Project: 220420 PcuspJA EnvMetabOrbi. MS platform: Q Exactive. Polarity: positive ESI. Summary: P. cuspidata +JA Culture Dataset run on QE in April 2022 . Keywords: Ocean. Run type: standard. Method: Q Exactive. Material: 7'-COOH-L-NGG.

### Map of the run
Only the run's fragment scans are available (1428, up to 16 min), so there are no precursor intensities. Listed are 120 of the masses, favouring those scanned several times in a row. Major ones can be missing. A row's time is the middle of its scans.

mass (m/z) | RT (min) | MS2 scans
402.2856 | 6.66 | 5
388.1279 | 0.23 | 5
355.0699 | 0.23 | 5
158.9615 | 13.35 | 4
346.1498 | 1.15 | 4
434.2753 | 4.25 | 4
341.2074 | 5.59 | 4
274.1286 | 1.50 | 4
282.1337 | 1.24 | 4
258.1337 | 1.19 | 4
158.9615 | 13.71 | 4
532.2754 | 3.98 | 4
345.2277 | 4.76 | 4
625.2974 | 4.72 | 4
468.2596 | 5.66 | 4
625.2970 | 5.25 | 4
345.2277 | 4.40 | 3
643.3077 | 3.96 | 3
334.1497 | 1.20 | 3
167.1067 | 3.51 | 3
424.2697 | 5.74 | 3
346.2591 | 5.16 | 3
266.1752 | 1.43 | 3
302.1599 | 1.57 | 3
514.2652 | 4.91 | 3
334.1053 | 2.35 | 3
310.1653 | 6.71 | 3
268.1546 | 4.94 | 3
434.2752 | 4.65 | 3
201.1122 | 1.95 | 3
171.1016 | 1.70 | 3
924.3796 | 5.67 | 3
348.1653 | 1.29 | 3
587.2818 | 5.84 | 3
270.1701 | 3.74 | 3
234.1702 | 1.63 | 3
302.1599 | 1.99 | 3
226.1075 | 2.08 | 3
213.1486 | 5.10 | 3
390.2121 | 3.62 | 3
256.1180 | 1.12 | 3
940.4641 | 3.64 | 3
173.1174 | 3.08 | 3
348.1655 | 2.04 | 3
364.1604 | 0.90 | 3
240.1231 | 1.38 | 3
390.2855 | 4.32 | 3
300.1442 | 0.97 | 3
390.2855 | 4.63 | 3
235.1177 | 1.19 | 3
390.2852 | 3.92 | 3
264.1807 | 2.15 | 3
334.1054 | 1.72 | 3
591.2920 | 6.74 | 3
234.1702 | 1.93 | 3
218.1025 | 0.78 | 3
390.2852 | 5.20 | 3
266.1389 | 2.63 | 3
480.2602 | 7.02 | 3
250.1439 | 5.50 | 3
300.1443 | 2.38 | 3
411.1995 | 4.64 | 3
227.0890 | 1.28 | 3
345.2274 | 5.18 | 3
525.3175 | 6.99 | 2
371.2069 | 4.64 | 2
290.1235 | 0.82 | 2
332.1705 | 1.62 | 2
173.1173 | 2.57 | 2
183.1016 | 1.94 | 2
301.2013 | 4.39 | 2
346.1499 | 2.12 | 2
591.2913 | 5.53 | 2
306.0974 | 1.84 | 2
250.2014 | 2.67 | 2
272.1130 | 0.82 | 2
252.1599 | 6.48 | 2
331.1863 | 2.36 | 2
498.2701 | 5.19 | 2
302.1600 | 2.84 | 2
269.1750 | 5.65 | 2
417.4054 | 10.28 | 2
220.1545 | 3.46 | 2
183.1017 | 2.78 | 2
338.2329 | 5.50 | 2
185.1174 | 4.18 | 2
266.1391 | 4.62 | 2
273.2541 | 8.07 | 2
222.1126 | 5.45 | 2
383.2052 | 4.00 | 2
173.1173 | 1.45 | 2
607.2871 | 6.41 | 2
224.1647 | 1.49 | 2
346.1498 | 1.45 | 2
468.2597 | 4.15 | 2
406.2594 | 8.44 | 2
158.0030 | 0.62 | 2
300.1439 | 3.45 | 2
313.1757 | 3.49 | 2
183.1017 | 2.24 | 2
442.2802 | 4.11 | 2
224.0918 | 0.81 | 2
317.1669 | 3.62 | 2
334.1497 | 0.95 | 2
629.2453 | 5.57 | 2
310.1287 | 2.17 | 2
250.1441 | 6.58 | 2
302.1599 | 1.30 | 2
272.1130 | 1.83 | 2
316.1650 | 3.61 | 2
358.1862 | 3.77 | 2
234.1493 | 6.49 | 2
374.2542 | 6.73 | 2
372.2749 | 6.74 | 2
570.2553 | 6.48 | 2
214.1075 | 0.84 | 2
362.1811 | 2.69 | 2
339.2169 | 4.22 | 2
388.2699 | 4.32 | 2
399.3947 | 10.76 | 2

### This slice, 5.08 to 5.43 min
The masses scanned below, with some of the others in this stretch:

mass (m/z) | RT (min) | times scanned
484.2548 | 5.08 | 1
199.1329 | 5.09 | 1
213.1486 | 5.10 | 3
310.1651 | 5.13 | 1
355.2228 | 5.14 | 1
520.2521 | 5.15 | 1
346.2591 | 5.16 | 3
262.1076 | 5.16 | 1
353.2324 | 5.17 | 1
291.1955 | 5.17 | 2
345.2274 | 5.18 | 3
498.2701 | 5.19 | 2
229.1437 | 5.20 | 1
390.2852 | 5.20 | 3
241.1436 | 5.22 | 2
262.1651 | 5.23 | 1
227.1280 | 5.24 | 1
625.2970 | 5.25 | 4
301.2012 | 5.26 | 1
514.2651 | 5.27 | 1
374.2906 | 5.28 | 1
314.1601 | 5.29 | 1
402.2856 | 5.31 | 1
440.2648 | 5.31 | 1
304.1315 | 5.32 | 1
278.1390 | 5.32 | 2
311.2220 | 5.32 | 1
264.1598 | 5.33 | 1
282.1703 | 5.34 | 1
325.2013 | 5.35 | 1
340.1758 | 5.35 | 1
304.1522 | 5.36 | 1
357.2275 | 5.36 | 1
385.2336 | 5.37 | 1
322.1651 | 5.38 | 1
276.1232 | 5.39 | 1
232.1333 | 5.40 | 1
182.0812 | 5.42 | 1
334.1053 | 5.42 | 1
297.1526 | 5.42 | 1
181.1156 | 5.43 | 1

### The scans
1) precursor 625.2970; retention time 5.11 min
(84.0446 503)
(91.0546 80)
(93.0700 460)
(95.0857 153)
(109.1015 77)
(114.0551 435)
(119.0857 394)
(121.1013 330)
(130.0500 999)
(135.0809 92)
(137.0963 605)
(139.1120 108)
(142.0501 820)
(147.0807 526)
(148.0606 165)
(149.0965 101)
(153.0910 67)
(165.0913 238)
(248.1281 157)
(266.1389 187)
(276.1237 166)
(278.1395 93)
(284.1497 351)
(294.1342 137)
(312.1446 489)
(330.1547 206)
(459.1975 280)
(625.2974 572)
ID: Ion formula probably C30H45N2O12+. This scan alone may not settle the call. Confidence 0.71.
Fragment ions: 625.2974 C30H45N2O12+ precursor | 459.1975 C20H31N2O10+ | 330.1547 C15H24NO7+ | 312.1446 C15H22NO6+ | 294.1342 C15H20NO5+ | 284.1497 C14H22NO5+ | 278.1395 C15H20NO4+ | 276.1237 C15H18NO4+ | 266.1389 C14H20NO4+ | 248.1281 C14H18NO3+ | 165.0913 C10H13O2+ | 153.0910 C9H13O2+ | 149.0965 C10H13O+ | 148.0606 C5H10NO4+ | 147.0807 C10H11O+ | 142.0501 C6H8NO3+ | 139.1120 C9H15O+ | 135.0809 C9H11O+ | 130.0500 C5H8NO3+ | 119.0857 C9H11+ | 114.0551 C5H8NO2+ | 109.1015 C8H13+ | 95.0857 C7H11+ | 93.0700 C7H9+ | 91.0546 C7H7+ | 84.0446 C4H6NO+

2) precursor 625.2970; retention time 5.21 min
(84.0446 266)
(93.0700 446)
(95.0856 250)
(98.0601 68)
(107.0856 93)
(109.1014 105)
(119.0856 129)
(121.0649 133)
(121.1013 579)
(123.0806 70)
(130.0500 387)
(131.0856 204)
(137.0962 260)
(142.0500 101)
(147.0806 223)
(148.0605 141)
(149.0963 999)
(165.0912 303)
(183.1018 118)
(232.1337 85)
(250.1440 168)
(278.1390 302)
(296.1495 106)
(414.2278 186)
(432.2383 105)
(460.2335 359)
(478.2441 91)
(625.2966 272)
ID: Ion formula probably C30H45N2O12+. Confidence 0.72.
Fragment ions: 625.2966 C30H45N2O12+ precursor | 478.2441 C25H36NO8+ | 460.2335 C25H34NO7+ | 432.2383 C24H34NO6+ | 414.2278 C24H32NO5+ | 296.1495 C15H22NO5+ | 278.1390 C15H20NO4+ | 250.1440 C14H20NO3+ | 232.1337 C14H18NO2+ | 183.1018 C10H15O3+ | 165.0912 C10H13O2+ | 149.0963 C10H13O+ | 148.0605 C5H10NO4+ | 147.0806 C10H11O+ | 142.0500 C6H8NO3+ | 131.0856 C10H11+ | 130.0500 C5H8NO3+ | 123.0806 C8H11O+ | 121.0649 C8H9O+ | 119.0856 C9H11+ | 109.1014 C8H13+ | 107.0856 C8H11+ | 98.0601 C5H8NO+ | 95.0856 C7H11+ | 93.0700 C7H9+ | 84.0446 C4H6NO+

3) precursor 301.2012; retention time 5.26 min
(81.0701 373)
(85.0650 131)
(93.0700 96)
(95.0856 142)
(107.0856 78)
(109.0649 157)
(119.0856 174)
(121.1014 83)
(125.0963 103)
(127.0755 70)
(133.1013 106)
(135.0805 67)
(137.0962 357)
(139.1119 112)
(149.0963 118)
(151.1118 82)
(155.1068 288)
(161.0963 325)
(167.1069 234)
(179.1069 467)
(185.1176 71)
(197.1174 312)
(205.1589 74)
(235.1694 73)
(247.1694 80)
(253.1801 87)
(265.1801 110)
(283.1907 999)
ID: Ion C16H29O5+, likely [M+H]+ of C16H28O5; structure open. Confidence 0.86.
Fragment ions: 283.1907 C16H27O4+ | 265.1801 C16H25O3+ | 253.1801 C15H25O3+ | 247.1694 C16H23O2+ | 235.1694 C15H23O2+ | 205.1589 C14H21O+ | 197.1174 C11H17O3+ | 185.1176 C10H17O3+ | 167.1069 C10H15O2+ | 161.0963 C11H13O+ | 155.1068 C9H15O2+ | 151.1118 C10H15O+ | 149.0963 C10H13O+ | 139.1119 C9H15O+ | 135.0805 C9H11O+ | 133.1013 C10H13+ | 127.0755 C7H11O2+ | 125.0963 C8H13O+ | 119.0856 C9H11+ | 109.0649 C7H9O+ | 107.0856 C8H11+ | 95.0856 C7H11+ | 93.0700 C7H9+ | 85.0650 C5H9O+ | 81.0701 C6H9+

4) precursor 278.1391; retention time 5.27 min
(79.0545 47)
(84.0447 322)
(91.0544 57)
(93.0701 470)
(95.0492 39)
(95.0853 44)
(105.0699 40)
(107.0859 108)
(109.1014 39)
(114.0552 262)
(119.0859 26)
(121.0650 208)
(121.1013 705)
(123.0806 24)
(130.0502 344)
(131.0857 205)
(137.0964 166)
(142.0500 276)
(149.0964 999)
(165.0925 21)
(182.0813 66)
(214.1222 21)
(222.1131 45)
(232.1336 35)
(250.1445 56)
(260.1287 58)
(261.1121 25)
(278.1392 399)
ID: Ion formula C15H20NO4+; adduct and structure open. Confidence 1.00.
Fragment ions: 278.1392 C15H20NO4+ precursor | 260.1287 C15H18NO3+ | 250.1445 C14H20NO3+ | 222.1131 C12H16NO3+ | 182.0813 C9H12NO3+ | 149.0964 C10H13O+ | 142.0500 C6H8NO3+ | 131.0857 C10H11+ | 130.0502 C5H8NO3+ | 121.0650 C8H9O+ | 114.0552 C5H8NO2+ | 107.0859 C8H11+ | 105.0699 C8H9+ | 95.0853 C7H11+ | 93.0701 C7H9+ | 91.0544 C7H7+ | 84.0447 C4H6NO+ | 79.0545 C6H7+

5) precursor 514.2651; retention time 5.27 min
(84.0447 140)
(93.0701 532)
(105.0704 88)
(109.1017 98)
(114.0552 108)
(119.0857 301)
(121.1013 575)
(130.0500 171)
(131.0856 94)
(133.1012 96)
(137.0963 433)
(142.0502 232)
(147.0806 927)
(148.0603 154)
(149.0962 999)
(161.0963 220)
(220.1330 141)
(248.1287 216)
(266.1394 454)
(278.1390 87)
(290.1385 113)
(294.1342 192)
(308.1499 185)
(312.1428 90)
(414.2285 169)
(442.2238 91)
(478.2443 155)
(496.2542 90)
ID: Ion formula C25H40NO10+; adduct and structure open. Confidence 0.99.
Fragment ions: 496.2542 C25H38NO9+ | 478.2443 C25H36NO8+ | 442.2238 C25H32NO6+ | 414.2285 C24H32NO5+ | 308.1499 C16H22NO5+ | 294.1342 C15H20NO5+ | 290.1385 C16H20NO4+ | 278.1390 C15H20NO4+ | 266.1394 C14H20NO4+ | 248.1287 C14H18NO3+ | 220.1330 C13H18NO2+ | 161.0963 C11H13O+ | 149.0962 C10H13O+ | 148.0603 C5H10NO4+ | 147.0806 C10H11O+ | 142.0502 C6H8NO3+ | 133.1012 C10H13+ | 131.0856 C10H11+ | 130.0500 C5H8NO3+ | 119.0857 C9H11+ | 114.0552 C5H8NO2+ | 109.1017 C8H13+ | 105.0704 C8H9+ | 93.0701 C7H9+ | 84.0447 C4H6NO+

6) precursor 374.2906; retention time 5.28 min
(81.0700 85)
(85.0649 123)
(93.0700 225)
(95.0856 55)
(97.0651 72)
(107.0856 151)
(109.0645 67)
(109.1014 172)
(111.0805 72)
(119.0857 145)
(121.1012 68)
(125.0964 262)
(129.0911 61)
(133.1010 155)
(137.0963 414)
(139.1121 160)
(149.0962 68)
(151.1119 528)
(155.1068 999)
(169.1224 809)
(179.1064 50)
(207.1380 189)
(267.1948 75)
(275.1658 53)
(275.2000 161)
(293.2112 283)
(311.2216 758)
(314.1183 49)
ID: Ion C20H40NO5+, likely [M+NH4]+ of C20H36O5; structure open. Confidence 0.81.
Fragment ions: 311.2216 C18H31O4+ | 293.2112 C18H29O3+ | 275.2000 C18H27O2+ | 179.1064 C11H15O2+ | 169.1224 C10H17O2+ | 155.1068 C9H15O2+ | 151.1119 C10H15O+ | 149.0962 C10H13O+ | 139.1121 C9H15O+ | 133.1010 C10H13+ | 129.0911 C7H13O2+ | 125.0964 C8H13O+ | 119.0857 C9H11+ | 111.0805 C7H11O+ | 109.1014 C8H13+ | 109.0645 C7H9O+ | 107.0856 C8H11+ | 97.0651 C6H9O+ | 95.0856 C7H11+ | 93.0700 C7H9+ | 85.0649 C5H9O+ | 81.0700 C6H9+

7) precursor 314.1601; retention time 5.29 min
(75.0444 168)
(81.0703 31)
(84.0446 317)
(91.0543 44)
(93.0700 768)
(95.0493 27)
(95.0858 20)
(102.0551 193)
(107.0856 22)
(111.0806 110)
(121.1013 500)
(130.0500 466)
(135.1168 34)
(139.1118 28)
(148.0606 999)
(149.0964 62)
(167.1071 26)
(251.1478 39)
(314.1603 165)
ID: [M+H]+ of C15H23NO6; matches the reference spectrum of CC(=CCNC(CCC(=O)O)C(=O)O)CCC=C(C)C(=O)O.
Fragment ions: 314.1603 C15H24NO6+ precursor | 167.1071 C10H15O2+ | 149.0964 C10H13O+ | 148.0606 C5H10NO4+ | 139.1118 C9H15O+ | 130.0500 C5H8NO3+ | 111.0806 C7H11O+ | 107.0856 C8H11+ | 102.0551 C4H8NO2+ | 95.0858 C7H11+ | 95.0493 C6H7O+ | 93.0700 C7H9+ | 91.0543 C7H7+ | 84.0446 C4H6NO+ | 81.0703 C6H9+ | 75.0444 C3H7O2+

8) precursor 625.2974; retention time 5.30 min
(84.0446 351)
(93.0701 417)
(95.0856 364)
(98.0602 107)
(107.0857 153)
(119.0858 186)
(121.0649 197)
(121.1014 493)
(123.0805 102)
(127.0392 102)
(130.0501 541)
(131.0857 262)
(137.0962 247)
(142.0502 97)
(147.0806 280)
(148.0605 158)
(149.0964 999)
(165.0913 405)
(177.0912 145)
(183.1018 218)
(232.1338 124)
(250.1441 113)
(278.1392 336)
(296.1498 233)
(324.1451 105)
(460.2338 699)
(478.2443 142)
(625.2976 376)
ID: Ion formula probably C30H45N2O12+. Confidence 0.72.
Fragment ions: 625.2976 C30H45N2O12+ precursor | 478.2443 C25H36NO8+ | 460.2338 C25H34NO7+ | 324.1451 C16H22NO6+ | 296.1498 C15H22NO5+ | 278.1392 C15H20NO4+ | 250.1441 C14H20NO3+ | 232.1338 C14H18NO2+ | 183.1018 C10H15O3+ | 177.0912 C11H13O2+ | 165.0913 C10H13O2+ | 149.0964 C10H13O+ | 148.0605 C5H10NO4+ | 147.0806 C10H11O+ | 142.0502 C6H8NO3+ | 131.0857 C10H11+ | 130.0501 C5H8NO3+ | 127.0392 C6H7O3+ | 123.0805 C8H11O+ | 121.0649 C8H9O+ | 119.0858 C9H11+ | 107.0857 C8H11+ | 98.0602 C5H8NO+ | 95.0856 C7H11+ | 93.0701 C7H9+ | 84.0446 C4H6NO+

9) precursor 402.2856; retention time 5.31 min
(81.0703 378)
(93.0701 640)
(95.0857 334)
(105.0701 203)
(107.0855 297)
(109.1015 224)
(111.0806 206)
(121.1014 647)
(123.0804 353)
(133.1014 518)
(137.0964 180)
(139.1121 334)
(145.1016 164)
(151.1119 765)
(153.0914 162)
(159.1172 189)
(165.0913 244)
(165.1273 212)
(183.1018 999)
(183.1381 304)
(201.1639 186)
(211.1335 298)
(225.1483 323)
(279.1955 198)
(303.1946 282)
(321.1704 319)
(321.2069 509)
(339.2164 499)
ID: Ion formula probably C21H40NO6+. Confidence 0.54.
Fragment ions: 339.2164 C19H31O5+ | 321.2069 C19H29O4+ | 225.1483 C13H21O3+ | 211.1335 C12H19O3+ | 201.1639 C15H21+ | 183.1381 C11H19O2+ | 183.1018 C10H15O3+ | 165.1273 C11H17O+ | 165.0913 C10H13O2+ | 159.1172 C12H15+ | 153.0914 C9H13O2+ | 151.1119 C10H15O+ | 145.1016 C11H13+ | 139.1121 C9H15O+ | 133.1014 C10H13+ | 123.0804 C8H11O+ | 111.0806 C7H11O+ | 109.1015 C8H13+ | 107.0855 C8H11+ | 105.0701 C8H9+ | 95.0857 C7H11+ | 93.0701 C7H9+ | 81.0703 C6H9+

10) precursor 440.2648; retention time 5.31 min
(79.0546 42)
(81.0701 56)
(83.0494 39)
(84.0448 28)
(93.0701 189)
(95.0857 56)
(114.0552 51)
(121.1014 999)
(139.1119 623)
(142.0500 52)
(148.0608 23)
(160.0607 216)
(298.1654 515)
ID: The ion is best explained as C23H38NO7+.
Fragment ions: 298.1654 C15H24NO5+ | 160.0607 C6H10NO4+ | 139.1119 C9H15O+ | 95.0857 C7H11+ | 93.0701 C7H9+ | 81.0701 C6H9+ | 79.0546 C6H7+

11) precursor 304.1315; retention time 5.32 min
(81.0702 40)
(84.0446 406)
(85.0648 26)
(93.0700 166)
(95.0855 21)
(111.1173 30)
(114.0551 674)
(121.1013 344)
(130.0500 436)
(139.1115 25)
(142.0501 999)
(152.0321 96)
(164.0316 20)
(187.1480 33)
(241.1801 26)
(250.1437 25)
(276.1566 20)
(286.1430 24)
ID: By mass alone: 142.0501 C6H8NO3+, 130.0500 C5H8NO3+, 114.0551 C5H8NO2+, 93.0700 C7H9+, 84.0446 C4H6NO+. Formula: undetermined. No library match.

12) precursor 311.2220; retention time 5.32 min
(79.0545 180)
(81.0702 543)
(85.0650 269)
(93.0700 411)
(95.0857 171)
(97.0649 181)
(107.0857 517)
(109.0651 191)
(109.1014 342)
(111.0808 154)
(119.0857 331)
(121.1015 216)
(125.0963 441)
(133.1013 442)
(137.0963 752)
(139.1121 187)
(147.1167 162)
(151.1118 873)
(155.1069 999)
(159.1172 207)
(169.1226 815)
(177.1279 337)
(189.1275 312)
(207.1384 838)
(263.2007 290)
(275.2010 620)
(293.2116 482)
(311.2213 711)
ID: Ion formula C18H31O4+; adduct and structure open. Confidence 0.99.
Fragment ions: 311.2213 C18H31O4+ precursor | 293.2116 C18H29O3+ | 275.2010 C18H27O2+ | 263.2007 C17H27O2+ | 207.1384 C13H19O2+ | 177.1279 C12H17O+ | 169.1226 C10H17O2+ | 159.1172 C12H15+ | 155.1069 C9H15O2+ | 151.1118 C10H15O+ | 147.1167 C11H15+ | 139.1121 C9H15O+ | 133.1013 C10H13+ | 125.0963 C8H13O+ | 119.0857 C9H11+ | 111.0808 C7H11O+ | 109.1014 C8H13+ | 109.0651 C7H9O+ | 107.0857 C8H11+ | 97.0649 C6H9O+ | 95.0857 C7H11+ | 93.0700 C7H9+ | 85.0650 C5H9O+ | 81.0702 C6H9+ | 79.0545 C6H7+

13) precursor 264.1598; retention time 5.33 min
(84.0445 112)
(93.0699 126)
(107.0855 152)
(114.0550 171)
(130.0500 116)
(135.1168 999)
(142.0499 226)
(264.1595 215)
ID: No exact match. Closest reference: a known compound, CC1=C(CN2CCCC2C(=O)O)C(C)(C)CC=C1 ([M+H]+ 250.1802), shifted by +13.9793 (+O -H2). Likely C15H21NO3, observed as [M+H]+. Most simply CH2 oxidized to a carbonyl, position undetermined. The scaffold is a hypothesis.
Fragment ions: 264.1595 C15H22NO3+ precursor | 142.0499 C6H8NO3+ | 135.1168 C10H15+ | 130.0500 C5H8NO3+ | 114.0550 C5H8NO2+ | 107.0855 C8H11+ | 93.0699 C7H9+ | 84.0445 C4H6NO+

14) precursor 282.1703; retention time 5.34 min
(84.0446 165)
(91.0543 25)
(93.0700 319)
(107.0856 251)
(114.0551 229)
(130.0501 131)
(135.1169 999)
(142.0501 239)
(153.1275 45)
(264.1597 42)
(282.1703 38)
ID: Ion C15H24NO4+, likely [M+H]+ of C15H23NO4; structure open. Confidence 0.77.
Fragment ions: 282.1703 C15H24NO4+ precursor | 264.1597 C15H22NO3+ | 153.1275 C10H17O+ | 142.0501 C6H8NO3+ | 135.1169 C10H15+ | 130.0501 C5H8NO3+ | 114.0551 C5H8NO2+ | 107.0856 C8H11+ | 93.0700 C7H9+ | 84.0446 C4H6NO+

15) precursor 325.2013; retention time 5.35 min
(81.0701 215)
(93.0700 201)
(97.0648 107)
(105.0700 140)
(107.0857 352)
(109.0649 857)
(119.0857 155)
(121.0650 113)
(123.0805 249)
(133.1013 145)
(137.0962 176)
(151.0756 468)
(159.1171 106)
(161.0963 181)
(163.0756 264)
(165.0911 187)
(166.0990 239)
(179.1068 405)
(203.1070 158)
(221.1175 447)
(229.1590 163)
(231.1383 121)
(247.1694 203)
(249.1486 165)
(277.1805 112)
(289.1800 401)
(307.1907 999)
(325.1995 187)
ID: Ion formula C18H29O5+; adduct and structure open. Confidence 1.00.
Fragment ions: 325.1995 C18H29O5+ precursor | 307.1907 C18H27O4+ | 289.1800 C18H25O3+ | 277.1805 C17H25O3+ | 249.1486 C15H21O3+ | 247.1694 C16H23O2+ | 231.1383 C15H19O2+ | 229.1590 C16H21O+ | 221.1175 C13H17O3+ | 179.1068 C11H15O2+ | 166.0990 C10H14O2+• | 165.0911 C10H13O2+ | 163.0756 C10H11O2+ | 161.0963 C11H13O+ | 159.1171 C12H15+ | 151.0756 C9H11O2+ | 133.1013 C10H13+ | 123.0805 C8H11O+ | 121.0650 C8H9O+ | 119.0857 C9H11+ | 109.0649 C7H9O+ | 107.0857 C8H11+ | 105.0700 C8H9+ | 97.0648 C6H9O+ | 93.0700 C7H9+ | 81.0701 C6H9+

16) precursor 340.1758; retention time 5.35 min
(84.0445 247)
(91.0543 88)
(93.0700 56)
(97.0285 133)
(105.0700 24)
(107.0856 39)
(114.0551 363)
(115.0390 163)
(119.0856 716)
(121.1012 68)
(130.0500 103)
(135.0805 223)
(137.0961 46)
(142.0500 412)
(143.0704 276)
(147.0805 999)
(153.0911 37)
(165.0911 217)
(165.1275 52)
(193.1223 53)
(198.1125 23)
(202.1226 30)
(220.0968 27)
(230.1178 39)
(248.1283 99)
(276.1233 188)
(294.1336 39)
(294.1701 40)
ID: Ion C17H26NO6+, likely [M+H]+ of C17H25NO6; structure open. Confidence 0.91. Likely class: Carboxylic acids and derivatives.
Fragment ions: 276.1233 C15H18NO4+ | 248.1283 C14H18NO3+ | 193.1223 C12H17O2+ | 165.1275 C11H17O+ | 165.0911 C10H13O2+ | 147.0805 C10H11O+ | 143.0704 C7H11O3+ | 142.0500 C6H8NO3+ | 135.0805 C9H11O+ | 130.0500 C5H8NO3+ | 119.0856 C9H11+ | 115.0390 C5H7O3+ | 114.0551 C5H8NO2+ | 97.0285 C5H5O2+ | 93.0700 C7H9+ | 91.0543 C7H7+ | 84.0445 C4H6NO+

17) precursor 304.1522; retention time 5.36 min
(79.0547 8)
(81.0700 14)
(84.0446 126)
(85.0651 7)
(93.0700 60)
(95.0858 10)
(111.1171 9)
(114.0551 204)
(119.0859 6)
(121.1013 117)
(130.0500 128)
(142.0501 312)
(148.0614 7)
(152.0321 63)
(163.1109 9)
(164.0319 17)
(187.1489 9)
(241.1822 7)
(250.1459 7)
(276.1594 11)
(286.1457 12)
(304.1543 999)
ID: Appears at about the same time as scan 14, and the two masses fit one molecule, C15H23NO4, as [M+H]+ there and [M+Na]+ here. Going by this scan only: By mass alone: 142.0501 C6H8NO3+, 130.0500 C5H8NO3+, 114.0551 C5H8NO2+, 93.0700 C7H9+, 84.0446 C4H6NO+. Ranked ion formulas (unconfirmed): C15H23NNaO4+ 0.08. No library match.

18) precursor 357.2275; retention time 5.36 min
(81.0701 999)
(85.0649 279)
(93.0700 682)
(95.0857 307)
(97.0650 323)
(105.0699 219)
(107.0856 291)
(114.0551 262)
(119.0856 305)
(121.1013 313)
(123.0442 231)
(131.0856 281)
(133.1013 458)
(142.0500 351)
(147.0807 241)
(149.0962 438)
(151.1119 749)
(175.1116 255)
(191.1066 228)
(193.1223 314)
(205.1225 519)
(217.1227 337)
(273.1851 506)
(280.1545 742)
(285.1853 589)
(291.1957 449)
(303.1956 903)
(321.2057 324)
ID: Ion formula probably C19H33O6+. Confidence 0.87.
Fragment ions: 321.2057 C19H29O4+ | 303.1956 C19H27O3+ | 291.1957 C18H27O3+ | 285.1853 C19H25O2+ | 273.1851 C18H25O2+ | 193.1223 C12H17O2+ | 191.1066 C12H15O2+ | 175.1116 C12H15O+ | 151.1119 C10H15O+ | 149.0962 C10H13O+ | 147.0807 C10H11O+ | 133.1013 C10H13+ | 131.0856 C10H11+ | 123.0442 C7H7O2+ | 119.0856 C9H11+ | 107.0856 C8H11+ | 105.0699 C8H9+ | 97.0650 C6H9O+ | 95.0857 C7H11+ | 93.0700 C7H9+ | 85.0649 C5H9O+ | 81.0701 C6H9+

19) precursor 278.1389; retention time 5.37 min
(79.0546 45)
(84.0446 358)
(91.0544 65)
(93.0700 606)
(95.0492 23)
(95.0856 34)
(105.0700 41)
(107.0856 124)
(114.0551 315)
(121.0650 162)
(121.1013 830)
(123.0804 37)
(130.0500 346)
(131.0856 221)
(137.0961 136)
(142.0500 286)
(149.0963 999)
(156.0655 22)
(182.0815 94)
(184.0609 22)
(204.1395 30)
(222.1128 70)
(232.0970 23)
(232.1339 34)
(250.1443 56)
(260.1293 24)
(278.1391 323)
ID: Ion formula C15H20NO4+; adduct and structure open. Confidence 1.00.
Fragment ions: 278.1391 C15H20NO4+ precursor | 250.1443 C14H20NO3+ | 222.1128 C12H16NO3+ | 182.0815 C9H12NO3+ | 149.0963 C10H13O+ | 142.0500 C6H8NO3+ | 131.0856 C10H11+ | 130.0500 C5H8NO3+ | 121.0650 C8H9O+ | 114.0551 C5H8NO2+ | 107.0856 C8H11+ | 105.0700 C8H9+ | 93.0700 C7H9+ | 91.0544 C7H7+ | 84.0446 C4H6NO+ | 79.0546 C6H7+

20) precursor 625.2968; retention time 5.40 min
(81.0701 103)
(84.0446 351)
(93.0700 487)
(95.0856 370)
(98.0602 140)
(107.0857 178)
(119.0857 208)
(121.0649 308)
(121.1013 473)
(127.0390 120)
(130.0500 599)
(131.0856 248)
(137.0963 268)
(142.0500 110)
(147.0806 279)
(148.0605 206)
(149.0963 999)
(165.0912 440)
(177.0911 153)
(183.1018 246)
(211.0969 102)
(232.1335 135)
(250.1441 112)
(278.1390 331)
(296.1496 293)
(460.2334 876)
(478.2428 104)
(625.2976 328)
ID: Ion formula probably C30H45N2O12+. Confidence 0.72.
Fragment ions: 625.2976 C30H45N2O12+ precursor | 478.2428 C25H36NO8+ | 460.2334 C25H34NO7+ | 296.1496 C15H22NO5+ | 278.1390 C15H20NO4+ | 250.1441 C14H20NO3+ | 232.1335 C14H18NO2+ | 211.0969 C11H15O4+ | 183.1018 C10H15O3+ | 177.0911 C11H13O2+ | 165.0912 C10H13O2+ | 149.0963 C10H13O+ | 148.0605 C5H10NO4+ | 147.0806 C10H11O+ | 142.0500 C6H8NO3+ | 131.0856 C10H11+ | 130.0500 C5H8NO3+ | 127.0390 C6H7O3+ | 121.0649 C8H9O+ | 119.0857 C9H11+ | 107.0857 C8H11+ | 98.0602 C5H8NO+ | 95.0856 C7H11+ | 93.0700 C7H9+ | 84.0446 C4H6NO+ | 81.0701 C6H9+

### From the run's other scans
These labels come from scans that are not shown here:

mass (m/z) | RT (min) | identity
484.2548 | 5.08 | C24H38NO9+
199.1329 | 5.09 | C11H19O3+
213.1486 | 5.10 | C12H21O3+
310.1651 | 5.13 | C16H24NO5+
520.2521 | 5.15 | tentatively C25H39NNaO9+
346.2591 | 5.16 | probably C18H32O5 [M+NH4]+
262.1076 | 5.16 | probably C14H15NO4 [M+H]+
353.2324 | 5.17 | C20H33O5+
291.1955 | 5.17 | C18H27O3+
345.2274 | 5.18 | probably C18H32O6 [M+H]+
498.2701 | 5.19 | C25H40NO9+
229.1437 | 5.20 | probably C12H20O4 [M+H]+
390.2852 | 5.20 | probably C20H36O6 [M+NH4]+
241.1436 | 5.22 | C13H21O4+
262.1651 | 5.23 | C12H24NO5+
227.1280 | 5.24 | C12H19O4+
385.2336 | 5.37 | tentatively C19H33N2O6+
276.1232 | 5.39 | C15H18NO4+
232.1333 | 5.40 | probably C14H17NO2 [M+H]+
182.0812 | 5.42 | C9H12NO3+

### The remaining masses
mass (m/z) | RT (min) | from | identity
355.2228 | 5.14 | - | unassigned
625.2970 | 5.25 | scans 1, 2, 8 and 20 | tentatively C30H45N2O12+
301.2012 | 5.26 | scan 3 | probably C16H28O5 [M+H]+
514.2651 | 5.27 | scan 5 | C25H40NO10+
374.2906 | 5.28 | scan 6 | probably C20H36O5 [M+NH4]+
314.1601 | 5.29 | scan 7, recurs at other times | putatively CC(=CCNC(CCC(=O)O)C(=O)O)CCC=C(C)C(=O)O, C15H23NO6 [M+H]+ (perhaps background, or a peak's tail)
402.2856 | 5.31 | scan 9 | tentatively C21H40NO6+
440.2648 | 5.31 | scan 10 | C23H38NO7+
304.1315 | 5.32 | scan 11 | unassigned
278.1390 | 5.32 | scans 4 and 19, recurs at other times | C15H20NO4+ (perhaps background, or a peak's tail)
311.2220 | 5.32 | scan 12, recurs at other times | C18H31O4+ (perhaps background, or a peak's tail)
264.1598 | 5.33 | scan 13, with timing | probably [M+H-H2O]+ of the molecule that gives 282.1703 (C15H23NO4)
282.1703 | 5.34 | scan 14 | probably C15H23NO4 [M+H]+
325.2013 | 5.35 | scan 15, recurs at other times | C18H29O5+ (perhaps background, or a peak's tail)
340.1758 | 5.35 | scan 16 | probably C17H25NO6 [M+H]+
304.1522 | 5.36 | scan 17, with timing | probably [M+Na]+ of the molecule that gives 282.1703 (C15H23NO4)
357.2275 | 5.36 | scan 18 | tentatively C19H33O6+
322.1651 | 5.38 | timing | probably [M+H-H2O]+ of the molecule that gives 340.1758 (C17H25NO6)
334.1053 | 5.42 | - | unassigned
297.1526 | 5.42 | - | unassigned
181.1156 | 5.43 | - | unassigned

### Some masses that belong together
- At 5.34 min, 3 masses probably come from one molecule, C15H23NO4: 282.1703 [M+H]+, 304.1522 [M+Na]+ and 264.1598 [M+H-H2O]+.
- At 5.35 min, 2 masses probably come from one molecule, C17H25NO6: 340.1758 [M+H]+ and 322.1651 [M+H-H2O]+.